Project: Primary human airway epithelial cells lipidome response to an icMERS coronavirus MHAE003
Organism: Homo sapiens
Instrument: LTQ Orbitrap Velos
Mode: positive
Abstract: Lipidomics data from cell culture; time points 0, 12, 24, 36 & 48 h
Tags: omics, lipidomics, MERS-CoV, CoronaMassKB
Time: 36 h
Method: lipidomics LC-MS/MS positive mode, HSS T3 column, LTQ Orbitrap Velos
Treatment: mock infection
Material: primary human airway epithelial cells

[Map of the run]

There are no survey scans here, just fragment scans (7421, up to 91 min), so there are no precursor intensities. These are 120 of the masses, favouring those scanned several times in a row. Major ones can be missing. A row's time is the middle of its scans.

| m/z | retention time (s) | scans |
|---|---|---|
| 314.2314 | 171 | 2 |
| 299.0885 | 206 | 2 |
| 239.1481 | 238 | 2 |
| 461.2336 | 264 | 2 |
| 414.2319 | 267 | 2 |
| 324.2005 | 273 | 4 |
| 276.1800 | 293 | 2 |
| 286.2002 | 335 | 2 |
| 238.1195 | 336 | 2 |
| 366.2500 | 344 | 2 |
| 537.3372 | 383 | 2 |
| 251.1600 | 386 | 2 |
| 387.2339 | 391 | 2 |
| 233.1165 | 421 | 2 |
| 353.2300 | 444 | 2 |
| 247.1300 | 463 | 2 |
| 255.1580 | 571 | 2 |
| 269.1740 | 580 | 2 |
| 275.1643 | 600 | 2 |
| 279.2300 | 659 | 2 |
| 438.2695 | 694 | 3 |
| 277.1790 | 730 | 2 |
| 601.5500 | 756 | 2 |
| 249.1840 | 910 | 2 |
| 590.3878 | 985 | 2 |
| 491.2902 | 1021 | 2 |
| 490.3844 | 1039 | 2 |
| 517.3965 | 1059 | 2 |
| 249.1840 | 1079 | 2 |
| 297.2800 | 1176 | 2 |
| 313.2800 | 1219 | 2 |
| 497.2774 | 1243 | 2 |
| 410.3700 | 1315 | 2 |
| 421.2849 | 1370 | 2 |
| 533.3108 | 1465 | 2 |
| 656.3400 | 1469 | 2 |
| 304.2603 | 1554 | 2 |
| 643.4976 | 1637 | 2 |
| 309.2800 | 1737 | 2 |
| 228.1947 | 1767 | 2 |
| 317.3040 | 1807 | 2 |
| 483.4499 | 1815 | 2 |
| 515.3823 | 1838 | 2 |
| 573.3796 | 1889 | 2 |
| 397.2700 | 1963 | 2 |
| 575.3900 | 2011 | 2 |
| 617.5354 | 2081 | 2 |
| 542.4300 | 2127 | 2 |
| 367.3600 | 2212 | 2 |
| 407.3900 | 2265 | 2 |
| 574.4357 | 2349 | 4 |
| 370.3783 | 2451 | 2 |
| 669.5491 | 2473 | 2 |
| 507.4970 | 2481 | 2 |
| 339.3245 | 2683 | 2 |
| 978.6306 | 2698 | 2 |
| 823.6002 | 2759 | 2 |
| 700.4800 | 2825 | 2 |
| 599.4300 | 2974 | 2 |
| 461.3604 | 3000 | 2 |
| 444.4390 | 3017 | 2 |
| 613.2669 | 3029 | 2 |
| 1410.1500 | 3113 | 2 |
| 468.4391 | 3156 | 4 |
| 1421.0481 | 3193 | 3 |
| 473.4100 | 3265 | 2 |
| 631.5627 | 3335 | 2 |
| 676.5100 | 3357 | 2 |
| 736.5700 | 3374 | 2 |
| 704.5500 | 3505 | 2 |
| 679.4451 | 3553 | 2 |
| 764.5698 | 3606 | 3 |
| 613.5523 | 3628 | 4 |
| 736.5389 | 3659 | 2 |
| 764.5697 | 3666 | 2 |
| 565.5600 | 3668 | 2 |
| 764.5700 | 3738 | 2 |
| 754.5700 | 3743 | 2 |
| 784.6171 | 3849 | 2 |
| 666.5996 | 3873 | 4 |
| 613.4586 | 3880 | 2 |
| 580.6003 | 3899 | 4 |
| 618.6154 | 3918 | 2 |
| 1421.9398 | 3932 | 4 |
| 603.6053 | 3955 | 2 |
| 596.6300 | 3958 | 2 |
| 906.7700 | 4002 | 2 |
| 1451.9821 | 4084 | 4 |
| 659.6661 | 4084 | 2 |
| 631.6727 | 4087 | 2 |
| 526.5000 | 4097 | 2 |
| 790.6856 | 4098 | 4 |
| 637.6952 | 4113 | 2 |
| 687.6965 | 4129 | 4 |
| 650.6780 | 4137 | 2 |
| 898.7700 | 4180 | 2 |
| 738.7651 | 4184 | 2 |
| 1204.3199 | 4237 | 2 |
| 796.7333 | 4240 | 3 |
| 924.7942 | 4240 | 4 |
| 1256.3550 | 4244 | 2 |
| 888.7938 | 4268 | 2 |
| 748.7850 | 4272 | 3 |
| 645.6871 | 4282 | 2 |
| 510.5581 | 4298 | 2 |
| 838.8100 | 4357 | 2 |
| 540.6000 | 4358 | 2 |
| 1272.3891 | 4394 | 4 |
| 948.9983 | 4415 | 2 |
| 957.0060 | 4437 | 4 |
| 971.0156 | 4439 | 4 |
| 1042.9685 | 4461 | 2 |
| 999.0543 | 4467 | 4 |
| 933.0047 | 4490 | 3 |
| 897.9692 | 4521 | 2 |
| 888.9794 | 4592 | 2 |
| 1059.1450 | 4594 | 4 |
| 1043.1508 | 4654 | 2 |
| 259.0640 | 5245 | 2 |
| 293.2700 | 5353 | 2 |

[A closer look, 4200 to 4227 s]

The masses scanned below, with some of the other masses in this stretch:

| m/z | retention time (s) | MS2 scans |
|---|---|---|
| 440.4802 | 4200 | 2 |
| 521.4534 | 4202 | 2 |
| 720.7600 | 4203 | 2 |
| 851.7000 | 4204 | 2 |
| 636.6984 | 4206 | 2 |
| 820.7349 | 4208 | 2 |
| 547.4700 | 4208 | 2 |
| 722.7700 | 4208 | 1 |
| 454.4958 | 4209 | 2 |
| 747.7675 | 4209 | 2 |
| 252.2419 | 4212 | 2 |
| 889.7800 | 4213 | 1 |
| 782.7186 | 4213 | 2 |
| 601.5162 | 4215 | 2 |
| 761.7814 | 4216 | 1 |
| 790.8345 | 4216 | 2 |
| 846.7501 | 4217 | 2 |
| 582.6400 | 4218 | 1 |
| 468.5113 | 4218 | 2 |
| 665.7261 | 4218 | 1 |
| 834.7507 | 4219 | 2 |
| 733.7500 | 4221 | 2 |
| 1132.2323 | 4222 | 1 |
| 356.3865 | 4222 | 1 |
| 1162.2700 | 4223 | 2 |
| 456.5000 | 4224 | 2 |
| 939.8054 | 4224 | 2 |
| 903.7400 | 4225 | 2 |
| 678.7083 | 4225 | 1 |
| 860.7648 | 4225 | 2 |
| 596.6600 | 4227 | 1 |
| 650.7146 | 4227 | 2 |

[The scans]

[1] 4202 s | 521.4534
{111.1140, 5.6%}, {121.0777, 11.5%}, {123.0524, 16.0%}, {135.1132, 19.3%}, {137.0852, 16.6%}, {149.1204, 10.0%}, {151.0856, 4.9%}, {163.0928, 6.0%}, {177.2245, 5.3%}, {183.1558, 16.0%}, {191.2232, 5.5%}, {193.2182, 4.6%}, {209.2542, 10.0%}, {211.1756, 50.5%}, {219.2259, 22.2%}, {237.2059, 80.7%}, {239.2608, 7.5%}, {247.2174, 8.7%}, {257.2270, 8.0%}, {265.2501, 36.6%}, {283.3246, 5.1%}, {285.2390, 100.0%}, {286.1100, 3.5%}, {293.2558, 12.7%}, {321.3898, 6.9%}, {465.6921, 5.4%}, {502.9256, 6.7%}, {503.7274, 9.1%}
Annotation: Composition C33H61O4+; not identified further. A better scan would help confirm this.

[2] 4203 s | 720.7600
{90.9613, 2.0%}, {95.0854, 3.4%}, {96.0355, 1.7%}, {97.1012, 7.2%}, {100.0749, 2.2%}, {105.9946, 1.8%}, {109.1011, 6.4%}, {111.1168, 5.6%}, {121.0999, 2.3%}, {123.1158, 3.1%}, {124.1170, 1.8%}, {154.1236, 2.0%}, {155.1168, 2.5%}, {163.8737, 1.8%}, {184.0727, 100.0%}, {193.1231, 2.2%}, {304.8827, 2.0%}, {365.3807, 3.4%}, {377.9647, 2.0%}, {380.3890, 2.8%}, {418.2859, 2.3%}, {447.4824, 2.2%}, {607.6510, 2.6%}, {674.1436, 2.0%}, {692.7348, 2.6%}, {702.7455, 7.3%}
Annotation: Low-mass fragments fit 111.1168 C8H15+, 109.1011 C8H13+, 97.1012 C7H13+. Formula: undetermined. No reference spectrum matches.

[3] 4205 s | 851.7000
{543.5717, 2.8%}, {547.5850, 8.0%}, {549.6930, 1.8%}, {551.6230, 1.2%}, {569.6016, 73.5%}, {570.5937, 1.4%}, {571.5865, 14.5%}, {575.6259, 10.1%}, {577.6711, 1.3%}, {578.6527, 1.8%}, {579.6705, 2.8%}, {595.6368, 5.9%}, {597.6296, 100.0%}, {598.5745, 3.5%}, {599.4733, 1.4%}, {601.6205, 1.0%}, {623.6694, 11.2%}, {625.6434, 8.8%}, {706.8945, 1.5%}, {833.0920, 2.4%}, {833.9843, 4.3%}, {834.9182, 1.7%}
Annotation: Ion C53H96NaO6+, likely [M+Na]+ of C53H96O6; structure open. A better scan would help confirm this. Confidence 0.89.
Assigned peaks:
- m/z 625.6434 C41H85O3+
- m/z 623.6694 C42H87O2+
- m/z 595.6368 C40H83O2+

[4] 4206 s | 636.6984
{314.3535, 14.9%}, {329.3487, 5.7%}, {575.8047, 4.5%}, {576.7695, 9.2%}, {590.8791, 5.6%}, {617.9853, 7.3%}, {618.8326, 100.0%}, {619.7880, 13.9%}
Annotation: Tentative composition C43H90NO+.

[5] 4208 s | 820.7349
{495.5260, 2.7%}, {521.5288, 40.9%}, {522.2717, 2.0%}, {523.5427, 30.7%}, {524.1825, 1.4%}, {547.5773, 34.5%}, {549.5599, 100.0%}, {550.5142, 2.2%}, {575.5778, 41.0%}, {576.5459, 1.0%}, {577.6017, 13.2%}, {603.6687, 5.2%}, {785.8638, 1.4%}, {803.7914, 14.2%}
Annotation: Tentative composition C51H98NO6+.
Assigned peaks:
- m/z 575.5778 C39H75O2+
- m/z 549.5599 C37H73O2+
- m/z 547.5773 C38H75O+
- m/z 523.5427 C35H71O2+
- m/z 521.5288 C35H69O2+

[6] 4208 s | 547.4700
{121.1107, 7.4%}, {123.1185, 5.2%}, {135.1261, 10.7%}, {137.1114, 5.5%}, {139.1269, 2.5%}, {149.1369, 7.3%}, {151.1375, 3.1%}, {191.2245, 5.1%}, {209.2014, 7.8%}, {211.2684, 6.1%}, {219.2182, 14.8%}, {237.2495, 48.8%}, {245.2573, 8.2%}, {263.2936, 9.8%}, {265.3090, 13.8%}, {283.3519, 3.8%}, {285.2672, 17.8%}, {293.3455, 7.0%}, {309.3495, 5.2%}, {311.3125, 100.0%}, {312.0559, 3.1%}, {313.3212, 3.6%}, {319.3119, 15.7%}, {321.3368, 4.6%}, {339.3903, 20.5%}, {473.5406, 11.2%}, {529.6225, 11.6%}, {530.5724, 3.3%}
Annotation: Composition C35H63O4+; not identified further. A better scan would help confirm this. Some main peaks are unassigned, so the spectrum may be mixed.

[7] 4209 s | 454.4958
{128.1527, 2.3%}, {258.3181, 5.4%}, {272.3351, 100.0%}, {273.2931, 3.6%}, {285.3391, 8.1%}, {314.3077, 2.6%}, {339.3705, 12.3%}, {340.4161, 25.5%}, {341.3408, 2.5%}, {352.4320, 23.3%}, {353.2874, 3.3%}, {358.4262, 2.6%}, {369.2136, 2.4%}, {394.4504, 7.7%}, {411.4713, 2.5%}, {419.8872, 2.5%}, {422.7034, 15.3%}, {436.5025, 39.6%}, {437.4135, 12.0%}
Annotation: Composition C30H64NO+; not identified further. A better scan would help confirm this. Some main peaks are unassigned, so the spectrum may be mixed.

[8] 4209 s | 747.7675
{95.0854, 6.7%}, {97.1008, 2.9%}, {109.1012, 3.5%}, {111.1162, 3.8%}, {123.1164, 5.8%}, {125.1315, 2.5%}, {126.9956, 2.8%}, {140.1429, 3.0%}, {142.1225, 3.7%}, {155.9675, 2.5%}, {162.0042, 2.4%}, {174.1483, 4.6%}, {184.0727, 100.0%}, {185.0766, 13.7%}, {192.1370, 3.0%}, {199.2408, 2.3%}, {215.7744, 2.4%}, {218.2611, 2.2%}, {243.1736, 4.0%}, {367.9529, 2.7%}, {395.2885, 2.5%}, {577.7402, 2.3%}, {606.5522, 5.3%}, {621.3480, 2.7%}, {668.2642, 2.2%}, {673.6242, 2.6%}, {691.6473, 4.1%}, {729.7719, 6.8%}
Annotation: Low-mass fragments fit 123.1164 C9H15+, 95.0854 C7H11+. Formula: undetermined. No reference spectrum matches.

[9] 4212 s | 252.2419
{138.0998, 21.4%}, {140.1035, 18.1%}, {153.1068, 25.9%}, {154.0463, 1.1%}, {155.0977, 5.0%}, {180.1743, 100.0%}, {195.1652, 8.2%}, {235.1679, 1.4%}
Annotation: Ion C15H30N3+, likely [M+H]+ of C15H29N3; structure open. A better scan would help confirm this. Confidence 0.70.
Assigned peaks:
- m/z 180.1743 C12H22N+ (C3H8N2 lost)

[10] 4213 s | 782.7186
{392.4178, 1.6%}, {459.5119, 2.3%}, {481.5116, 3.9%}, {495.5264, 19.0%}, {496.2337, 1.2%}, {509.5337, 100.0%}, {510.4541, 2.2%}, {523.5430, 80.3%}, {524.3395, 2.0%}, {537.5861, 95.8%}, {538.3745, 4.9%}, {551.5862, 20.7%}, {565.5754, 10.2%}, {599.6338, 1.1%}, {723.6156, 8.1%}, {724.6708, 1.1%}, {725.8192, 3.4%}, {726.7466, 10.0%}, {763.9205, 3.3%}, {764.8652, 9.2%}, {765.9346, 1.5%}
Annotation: Tentative composition C48H96NO6+. Confidence 0.77.
Assigned peaks:
- m/z 523.5430 C35H71O2+

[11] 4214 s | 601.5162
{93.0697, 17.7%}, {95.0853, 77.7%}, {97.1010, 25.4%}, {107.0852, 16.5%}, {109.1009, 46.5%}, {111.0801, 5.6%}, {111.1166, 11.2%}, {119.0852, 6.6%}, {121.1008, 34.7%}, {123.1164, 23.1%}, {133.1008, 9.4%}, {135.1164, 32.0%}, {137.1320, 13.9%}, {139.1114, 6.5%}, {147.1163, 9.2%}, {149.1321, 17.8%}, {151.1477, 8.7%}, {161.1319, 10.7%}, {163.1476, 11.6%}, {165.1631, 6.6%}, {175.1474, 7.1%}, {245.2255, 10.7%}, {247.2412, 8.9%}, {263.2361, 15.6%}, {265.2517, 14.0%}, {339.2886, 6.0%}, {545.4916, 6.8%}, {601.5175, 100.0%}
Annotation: Ion C39H69O4+, likely [M+H-H2O]+ of C39H70O5; structure open. Confidence 0.85.
Assigned peaks:
- m/z 601.5175 C39H69O4+ (precursor)
- m/z 545.4916 C36H65O3+ (C3H4O lost)
- m/z 339.2886 C21H39O3+
- m/z 265.2517 C18H33O+
- m/z 263.2361 C18H31O+
- m/z 247.2412 C18H31+
- m/z 245.2255 C18H29+
- m/z 175.1474 C13H19+
- m/z 165.1631 C12H21+
- m/z 163.1476 C12H19+
- m/z 161.1319 C12H17+
- m/z 151.1477 C11H19+
- m/z 149.1321 C11H17+
- m/z 147.1163 C11H15+
- m/z 139.1114 C9H15O+
- m/z 137.1320 C10H17+
- m/z 135.1164 C10H15+
- m/z 133.1008 C10H13+
- m/z 123.1164 C9H15+
- m/z 121.1008 C9H13+
- m/z 119.0852 C9H11+
- m/z 111.1166 C8H15+
- m/z 111.0801 C7H11O+
- m/z 109.1009 C8H13+
- m/z 107.0852 C8H11+
- m/z 97.1010 C7H13+
- m/z 95.0853 C7H11+
- m/z 93.0697 C7H9+

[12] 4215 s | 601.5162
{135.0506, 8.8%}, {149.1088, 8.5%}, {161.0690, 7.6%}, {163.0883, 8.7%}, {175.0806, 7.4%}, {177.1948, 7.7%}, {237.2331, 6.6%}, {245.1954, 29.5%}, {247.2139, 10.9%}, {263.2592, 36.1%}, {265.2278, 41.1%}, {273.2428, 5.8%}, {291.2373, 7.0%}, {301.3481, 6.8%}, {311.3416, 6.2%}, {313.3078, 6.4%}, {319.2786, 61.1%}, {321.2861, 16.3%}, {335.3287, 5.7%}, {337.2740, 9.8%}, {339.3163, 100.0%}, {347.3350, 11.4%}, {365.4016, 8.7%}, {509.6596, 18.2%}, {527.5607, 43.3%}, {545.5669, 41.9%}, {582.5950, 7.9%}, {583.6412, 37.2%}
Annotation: Tentative composition C39H69O4+. A better scan would help confirm this. Some main peaks are unassigned, so the spectrum may be mixed.

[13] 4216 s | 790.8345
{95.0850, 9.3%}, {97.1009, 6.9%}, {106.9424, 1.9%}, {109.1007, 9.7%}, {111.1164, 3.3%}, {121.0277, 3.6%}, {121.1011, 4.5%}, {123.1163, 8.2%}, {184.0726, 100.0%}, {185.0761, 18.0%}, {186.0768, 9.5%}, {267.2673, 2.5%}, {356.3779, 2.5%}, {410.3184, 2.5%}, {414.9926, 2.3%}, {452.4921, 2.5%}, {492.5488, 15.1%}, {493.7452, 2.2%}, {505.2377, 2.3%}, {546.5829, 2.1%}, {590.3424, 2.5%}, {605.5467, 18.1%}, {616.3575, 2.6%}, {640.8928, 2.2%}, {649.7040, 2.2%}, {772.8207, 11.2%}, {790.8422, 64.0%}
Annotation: Low-mass fragments fit 123.1163 C9H15+, 109.1007 C8H13+, 97.1009 C7H13+, 95.0850 C7H11+. Formula: undetermined. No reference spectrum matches.

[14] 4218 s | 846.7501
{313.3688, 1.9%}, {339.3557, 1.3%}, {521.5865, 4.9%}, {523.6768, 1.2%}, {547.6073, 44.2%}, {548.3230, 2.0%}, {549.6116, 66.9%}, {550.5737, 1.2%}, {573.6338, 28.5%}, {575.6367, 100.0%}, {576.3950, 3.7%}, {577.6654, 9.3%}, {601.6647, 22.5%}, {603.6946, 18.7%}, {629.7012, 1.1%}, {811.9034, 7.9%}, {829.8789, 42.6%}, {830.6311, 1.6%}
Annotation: Tentative composition C53H100NO6+. Confidence 0.71.
Assigned peaks:
- m/z 601.6647 C43H85+
- m/z 577.6654 C41H85+
- m/z 573.6338 C41H81+

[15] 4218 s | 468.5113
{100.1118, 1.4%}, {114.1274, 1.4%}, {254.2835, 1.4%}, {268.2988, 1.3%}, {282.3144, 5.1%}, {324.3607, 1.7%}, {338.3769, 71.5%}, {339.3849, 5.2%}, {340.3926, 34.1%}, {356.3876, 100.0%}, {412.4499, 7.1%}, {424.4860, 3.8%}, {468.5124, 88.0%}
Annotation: Ion C31H66NO+, likely [M]+ of C31H66NO; structure open. Confidence 0.85.
Assigned peaks:
- m/z 468.5124 C31H66NO+ (precursor)
- m/z 412.4499 C27H58NO+ (C4H8 lost)
- m/z 356.3876 C23H50NO+
- m/z 340.3926 C23H50N+
- m/z 338.3769 C23H48N+
- m/z 282.3144 C19H40N+

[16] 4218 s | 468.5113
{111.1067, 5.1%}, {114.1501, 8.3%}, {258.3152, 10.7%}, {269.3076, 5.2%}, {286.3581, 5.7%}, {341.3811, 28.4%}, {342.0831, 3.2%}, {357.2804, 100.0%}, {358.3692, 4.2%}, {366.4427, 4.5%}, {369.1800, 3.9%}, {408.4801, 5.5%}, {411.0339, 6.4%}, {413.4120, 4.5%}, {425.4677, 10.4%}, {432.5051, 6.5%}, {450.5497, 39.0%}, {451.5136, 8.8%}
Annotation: Composition C31H66NO+; not identified further. A better scan would help confirm this. Some main peaks are unassigned, so the spectrum may be mixed.

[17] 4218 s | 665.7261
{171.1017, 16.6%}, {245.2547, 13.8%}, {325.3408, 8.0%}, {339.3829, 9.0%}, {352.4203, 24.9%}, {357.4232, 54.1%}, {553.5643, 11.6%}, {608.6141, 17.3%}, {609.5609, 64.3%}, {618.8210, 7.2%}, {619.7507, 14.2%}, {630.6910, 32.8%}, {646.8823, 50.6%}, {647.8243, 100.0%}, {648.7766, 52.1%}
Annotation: Precursor loses H2O + NH3 to 630.6910. Low-mass fragments fit 171.1017 C9H15O3+. Formula: undetermined. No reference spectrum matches.

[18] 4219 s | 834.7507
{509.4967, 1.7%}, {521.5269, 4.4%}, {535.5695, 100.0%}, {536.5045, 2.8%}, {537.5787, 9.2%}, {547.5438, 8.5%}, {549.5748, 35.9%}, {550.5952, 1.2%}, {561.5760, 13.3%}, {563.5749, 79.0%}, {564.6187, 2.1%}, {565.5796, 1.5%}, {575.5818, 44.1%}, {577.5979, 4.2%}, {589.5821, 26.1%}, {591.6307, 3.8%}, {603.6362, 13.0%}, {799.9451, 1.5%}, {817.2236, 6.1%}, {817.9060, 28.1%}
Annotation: Tentative composition C52H100NO6+. Confidence 0.66.
Assigned peaks:
- m/z 563.5749 C38H75O2+
- m/z 547.5438 C37H71O2+
- m/z 521.5269 C35H69O2+

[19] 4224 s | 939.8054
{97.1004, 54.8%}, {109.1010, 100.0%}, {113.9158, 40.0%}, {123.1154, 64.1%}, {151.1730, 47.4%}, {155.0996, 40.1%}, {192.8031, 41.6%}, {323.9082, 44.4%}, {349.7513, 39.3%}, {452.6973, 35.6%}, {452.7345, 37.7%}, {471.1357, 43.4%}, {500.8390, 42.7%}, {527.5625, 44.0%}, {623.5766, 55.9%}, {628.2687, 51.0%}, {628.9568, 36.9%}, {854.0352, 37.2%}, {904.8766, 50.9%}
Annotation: Tentative composition C59H107N2O6+. This ion alone may not settle the call.

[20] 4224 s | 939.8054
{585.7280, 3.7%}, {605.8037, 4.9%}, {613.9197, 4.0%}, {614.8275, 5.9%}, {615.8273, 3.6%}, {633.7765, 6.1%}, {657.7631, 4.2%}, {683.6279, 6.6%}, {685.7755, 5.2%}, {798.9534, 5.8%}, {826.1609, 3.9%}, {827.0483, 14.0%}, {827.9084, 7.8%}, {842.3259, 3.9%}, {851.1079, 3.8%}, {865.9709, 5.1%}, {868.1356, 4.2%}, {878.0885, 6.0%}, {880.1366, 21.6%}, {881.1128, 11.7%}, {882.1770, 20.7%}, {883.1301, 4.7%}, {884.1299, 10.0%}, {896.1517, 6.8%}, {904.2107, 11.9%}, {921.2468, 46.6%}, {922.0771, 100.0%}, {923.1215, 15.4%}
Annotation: Tentative composition C59H107N2O6+. This ion alone may not settle the call.

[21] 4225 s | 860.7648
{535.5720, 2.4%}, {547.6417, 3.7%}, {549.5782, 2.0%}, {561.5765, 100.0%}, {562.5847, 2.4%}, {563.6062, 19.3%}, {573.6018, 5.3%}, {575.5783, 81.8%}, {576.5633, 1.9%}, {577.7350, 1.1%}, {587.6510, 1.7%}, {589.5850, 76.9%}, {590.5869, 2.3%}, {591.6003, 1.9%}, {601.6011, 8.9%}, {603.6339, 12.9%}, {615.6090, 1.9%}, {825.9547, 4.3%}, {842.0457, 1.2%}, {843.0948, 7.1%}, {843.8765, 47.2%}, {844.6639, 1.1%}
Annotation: Composition C54H102NO6+; not identified further. A better scan would help confirm this.

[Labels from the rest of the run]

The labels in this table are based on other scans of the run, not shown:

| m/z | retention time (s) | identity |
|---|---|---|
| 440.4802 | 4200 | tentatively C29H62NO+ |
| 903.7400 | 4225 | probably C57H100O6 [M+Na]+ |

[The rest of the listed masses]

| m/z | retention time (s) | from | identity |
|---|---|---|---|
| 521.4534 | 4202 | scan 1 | probably C33H61O4+ |
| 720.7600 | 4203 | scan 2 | no label |
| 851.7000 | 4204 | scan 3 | probably C53H96O6 [M+Na]+ |
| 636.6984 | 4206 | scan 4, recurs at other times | tentatively C43H90NO+ (perhaps background, or a peak's tail) |
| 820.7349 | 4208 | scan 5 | tentatively C51H98NO6+ |
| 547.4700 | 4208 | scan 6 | probably C35H63O4+ (the spectrum may be mixed) |
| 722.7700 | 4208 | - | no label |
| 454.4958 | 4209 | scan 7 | probably C30H64NO+ (the spectrum may be mixed) |
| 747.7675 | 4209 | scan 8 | no label |
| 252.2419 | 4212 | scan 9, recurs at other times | probably C15H29N3 [M+H]+ (perhaps background, or a peak's tail) |
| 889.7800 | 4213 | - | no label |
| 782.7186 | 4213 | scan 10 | tentatively C48H96NO6+ |
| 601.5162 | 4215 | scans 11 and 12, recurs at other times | probably C39H70O5 [M+H-H2O]+ (perhaps background, or a peak's tail) |
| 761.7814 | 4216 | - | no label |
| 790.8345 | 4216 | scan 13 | no label |
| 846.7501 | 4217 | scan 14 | tentatively C53H100NO6+ |
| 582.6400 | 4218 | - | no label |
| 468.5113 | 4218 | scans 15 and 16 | probably C31H66NO [M]+ |
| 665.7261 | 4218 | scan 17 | no label |
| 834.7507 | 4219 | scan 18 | tentatively C52H100NO6+ |
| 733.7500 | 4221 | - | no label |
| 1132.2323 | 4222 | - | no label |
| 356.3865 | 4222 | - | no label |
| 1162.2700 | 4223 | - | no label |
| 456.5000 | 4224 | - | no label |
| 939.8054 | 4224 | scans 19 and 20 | tentatively C59H107N2O6+ |
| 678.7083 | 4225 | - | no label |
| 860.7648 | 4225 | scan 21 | probably C54H102NO6+ |
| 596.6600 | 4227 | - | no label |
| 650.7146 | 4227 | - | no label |